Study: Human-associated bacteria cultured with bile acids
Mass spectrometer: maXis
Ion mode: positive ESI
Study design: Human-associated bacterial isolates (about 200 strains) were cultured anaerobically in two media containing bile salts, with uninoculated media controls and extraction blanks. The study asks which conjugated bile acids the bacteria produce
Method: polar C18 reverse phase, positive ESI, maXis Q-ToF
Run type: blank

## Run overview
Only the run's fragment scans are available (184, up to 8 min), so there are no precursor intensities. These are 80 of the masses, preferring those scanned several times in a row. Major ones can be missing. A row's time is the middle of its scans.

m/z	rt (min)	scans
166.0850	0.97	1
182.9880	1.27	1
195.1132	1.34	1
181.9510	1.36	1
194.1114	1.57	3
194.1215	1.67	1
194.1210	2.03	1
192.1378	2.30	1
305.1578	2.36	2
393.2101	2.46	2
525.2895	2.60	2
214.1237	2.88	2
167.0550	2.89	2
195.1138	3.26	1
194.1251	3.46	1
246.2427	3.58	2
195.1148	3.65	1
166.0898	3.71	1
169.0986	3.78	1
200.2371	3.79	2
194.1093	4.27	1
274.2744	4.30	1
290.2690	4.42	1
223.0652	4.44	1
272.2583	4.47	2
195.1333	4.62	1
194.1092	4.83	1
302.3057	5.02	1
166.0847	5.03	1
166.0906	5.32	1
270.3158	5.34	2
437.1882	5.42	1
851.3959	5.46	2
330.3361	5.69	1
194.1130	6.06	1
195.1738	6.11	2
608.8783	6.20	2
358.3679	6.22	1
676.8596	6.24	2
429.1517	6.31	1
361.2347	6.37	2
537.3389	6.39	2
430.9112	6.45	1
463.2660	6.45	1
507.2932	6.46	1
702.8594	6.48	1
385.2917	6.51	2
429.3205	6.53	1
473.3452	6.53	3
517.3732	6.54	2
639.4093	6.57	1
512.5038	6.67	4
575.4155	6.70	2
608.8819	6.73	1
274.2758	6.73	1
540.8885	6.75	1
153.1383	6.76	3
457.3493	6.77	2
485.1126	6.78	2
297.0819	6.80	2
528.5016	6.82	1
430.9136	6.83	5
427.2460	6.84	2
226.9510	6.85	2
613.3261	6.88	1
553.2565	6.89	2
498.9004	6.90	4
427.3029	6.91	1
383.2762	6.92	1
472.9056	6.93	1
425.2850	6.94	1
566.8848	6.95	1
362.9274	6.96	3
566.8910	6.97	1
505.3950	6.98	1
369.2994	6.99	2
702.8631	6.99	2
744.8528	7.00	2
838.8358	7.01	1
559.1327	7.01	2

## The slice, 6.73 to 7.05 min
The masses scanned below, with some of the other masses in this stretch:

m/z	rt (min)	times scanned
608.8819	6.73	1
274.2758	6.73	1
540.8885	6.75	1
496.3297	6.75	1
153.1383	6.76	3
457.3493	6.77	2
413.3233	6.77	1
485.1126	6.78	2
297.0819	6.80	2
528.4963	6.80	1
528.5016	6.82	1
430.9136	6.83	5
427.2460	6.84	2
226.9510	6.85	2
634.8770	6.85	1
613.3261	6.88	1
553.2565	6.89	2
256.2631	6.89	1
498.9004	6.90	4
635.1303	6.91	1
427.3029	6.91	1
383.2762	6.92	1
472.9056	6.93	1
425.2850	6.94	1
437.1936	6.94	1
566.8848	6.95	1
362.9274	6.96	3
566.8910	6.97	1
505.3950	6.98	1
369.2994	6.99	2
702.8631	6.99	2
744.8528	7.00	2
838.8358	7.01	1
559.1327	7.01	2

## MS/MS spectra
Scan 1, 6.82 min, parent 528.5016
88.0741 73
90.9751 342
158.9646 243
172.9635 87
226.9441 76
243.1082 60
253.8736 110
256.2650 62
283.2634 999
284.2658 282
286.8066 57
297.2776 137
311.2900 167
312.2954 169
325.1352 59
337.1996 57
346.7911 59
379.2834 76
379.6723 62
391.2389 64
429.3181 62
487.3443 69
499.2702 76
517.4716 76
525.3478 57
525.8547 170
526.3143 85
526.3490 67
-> Best ion formula, uncertain: C32H66NO4+. This scan alone may not settle the call. Some main peaks are unassigned, so the spectrum may be mixed.

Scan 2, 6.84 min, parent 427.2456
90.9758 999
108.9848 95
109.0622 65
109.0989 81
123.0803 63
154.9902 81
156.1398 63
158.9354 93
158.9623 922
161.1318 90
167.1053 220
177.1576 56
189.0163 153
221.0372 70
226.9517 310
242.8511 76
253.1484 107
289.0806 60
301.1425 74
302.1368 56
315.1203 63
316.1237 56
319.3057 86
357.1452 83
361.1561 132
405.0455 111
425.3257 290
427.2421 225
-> Best ion formula, uncertain: C24H36NaO5+. This scan alone may not settle the call. Some main peaks are unassigned, so the spectrum may be mixed.

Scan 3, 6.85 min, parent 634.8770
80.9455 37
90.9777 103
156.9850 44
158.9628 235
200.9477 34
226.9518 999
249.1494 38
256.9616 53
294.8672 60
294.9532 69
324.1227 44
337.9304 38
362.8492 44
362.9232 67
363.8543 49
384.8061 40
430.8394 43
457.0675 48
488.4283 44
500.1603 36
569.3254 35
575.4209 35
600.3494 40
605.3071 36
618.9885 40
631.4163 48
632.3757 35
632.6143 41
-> Likely salt cluster ion.

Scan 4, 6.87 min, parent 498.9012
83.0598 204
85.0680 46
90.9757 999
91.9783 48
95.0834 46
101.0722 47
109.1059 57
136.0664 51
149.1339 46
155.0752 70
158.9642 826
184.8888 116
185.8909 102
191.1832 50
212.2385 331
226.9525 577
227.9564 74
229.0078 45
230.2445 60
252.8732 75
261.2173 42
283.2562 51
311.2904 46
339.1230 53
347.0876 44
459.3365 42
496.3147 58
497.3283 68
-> Likely salt cluster ion.

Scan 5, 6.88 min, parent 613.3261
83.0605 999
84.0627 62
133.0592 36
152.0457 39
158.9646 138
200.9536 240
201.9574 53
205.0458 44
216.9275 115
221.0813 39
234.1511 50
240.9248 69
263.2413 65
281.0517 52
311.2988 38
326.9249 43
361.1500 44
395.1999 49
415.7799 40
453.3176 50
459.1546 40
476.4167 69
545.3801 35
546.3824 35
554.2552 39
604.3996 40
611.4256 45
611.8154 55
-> Best ion formula, uncertain: C34H37N12+. This scan alone may not settle the call.
Peak formulas, by exact mass: 459.1546 = C23H15N12+; 395.1999 = C24H23N6+; 83.0605 = C4H7N2+

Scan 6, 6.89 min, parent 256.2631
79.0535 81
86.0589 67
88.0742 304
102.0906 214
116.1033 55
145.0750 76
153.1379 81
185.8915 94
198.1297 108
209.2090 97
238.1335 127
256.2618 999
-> Likely formula C16H33NO ([M+H]+, ion C16H34NO+).

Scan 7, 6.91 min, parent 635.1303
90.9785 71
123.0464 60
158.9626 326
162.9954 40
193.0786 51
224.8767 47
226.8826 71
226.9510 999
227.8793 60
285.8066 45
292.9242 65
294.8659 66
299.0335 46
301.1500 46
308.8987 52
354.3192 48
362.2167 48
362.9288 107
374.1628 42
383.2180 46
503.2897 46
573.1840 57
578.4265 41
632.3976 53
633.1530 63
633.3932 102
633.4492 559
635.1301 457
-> Likely inorganic or metal-containing ion. This scan alone may not settle the call.

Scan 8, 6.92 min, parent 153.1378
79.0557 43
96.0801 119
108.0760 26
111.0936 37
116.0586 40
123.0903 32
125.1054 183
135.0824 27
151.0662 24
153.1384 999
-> The ion is C9H17N2+. This scan alone may not settle the call.

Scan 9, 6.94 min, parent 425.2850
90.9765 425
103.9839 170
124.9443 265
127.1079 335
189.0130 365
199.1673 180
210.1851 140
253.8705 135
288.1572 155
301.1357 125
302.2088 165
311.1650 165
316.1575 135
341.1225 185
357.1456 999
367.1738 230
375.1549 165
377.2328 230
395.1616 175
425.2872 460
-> Best ion formula, uncertain: C22H42NaO6+. This scan alone may not settle the call. Some main peaks are unassigned, so the spectrum may be mixed.

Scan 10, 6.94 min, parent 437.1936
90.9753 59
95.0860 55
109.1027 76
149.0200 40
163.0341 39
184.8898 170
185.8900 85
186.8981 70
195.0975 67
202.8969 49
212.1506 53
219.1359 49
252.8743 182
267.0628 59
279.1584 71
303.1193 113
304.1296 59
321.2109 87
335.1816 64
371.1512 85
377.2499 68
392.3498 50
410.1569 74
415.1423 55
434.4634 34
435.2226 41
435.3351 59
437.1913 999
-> Best ion formula, uncertain: C24H30NaO6+.

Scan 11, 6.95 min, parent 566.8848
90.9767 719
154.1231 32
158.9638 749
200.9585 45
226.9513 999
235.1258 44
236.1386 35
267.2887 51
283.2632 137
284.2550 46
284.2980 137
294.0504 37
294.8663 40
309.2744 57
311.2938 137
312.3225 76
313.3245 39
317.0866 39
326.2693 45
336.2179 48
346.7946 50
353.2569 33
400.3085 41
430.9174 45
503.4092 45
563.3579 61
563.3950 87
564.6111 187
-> Likely salt cluster ion.

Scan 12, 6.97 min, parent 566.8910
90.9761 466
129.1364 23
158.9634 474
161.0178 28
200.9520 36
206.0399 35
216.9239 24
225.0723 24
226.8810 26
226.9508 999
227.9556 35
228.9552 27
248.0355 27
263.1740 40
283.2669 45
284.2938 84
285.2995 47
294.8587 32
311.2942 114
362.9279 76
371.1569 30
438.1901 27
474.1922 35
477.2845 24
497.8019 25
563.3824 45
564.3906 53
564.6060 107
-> Likely salt cluster ion.

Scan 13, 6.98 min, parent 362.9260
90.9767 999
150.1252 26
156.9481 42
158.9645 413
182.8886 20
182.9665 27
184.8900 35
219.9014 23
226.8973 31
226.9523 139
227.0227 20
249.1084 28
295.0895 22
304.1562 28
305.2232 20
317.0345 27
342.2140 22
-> Likely salt cluster ion.

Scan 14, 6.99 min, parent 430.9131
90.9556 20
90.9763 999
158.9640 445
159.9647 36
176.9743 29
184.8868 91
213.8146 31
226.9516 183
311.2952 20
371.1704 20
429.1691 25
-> Likely salt cluster ion.

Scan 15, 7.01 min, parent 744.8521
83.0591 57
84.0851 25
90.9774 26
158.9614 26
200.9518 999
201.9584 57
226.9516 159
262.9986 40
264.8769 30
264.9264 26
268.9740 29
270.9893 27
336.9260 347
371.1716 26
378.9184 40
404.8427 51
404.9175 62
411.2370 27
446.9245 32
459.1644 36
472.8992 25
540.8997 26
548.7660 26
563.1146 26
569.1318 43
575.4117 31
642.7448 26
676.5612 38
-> Reads as salt cluster ion (C8H13O22PNa11+).

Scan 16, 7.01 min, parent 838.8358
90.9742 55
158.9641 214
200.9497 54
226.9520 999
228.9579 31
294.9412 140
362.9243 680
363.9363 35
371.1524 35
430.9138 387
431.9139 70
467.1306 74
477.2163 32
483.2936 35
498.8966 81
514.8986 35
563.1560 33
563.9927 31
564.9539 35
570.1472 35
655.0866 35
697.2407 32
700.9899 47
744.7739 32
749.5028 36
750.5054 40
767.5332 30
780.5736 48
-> Likely salt cluster ion.

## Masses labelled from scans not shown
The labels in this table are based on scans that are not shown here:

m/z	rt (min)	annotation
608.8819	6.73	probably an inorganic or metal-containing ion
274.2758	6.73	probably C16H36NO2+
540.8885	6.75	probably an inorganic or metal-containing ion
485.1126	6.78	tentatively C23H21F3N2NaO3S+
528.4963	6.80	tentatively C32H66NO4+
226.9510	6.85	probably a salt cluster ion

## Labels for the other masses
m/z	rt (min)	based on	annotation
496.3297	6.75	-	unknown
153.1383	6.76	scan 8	probably C9H17N2+
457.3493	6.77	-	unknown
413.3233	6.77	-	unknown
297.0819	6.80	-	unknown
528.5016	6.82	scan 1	tentatively C32H66NO4+ (the spectrum may be mixed)
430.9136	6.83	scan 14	probably a salt cluster ion
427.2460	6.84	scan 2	tentatively C24H36NaO5+ (the spectrum may be mixed)
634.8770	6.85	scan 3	probably a salt cluster ion
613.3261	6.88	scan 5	tentatively C34H37N12+
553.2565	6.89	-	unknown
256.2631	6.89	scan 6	probably C16H33NO [M+H]+
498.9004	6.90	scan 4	probably a salt cluster ion
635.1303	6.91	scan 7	probably an inorganic or metal-containing ion
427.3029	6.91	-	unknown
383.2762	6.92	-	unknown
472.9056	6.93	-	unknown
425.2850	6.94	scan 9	tentatively C22H42NaO6+ (the spectrum may be mixed)
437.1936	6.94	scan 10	tentatively C24H30NaO6+
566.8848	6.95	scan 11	probably a salt cluster ion
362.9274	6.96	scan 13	probably a salt cluster ion
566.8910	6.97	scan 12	probably a salt cluster ion
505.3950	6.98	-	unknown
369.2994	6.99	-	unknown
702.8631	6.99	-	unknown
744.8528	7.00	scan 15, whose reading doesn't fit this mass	unknown
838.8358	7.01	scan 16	probably a salt cluster ion
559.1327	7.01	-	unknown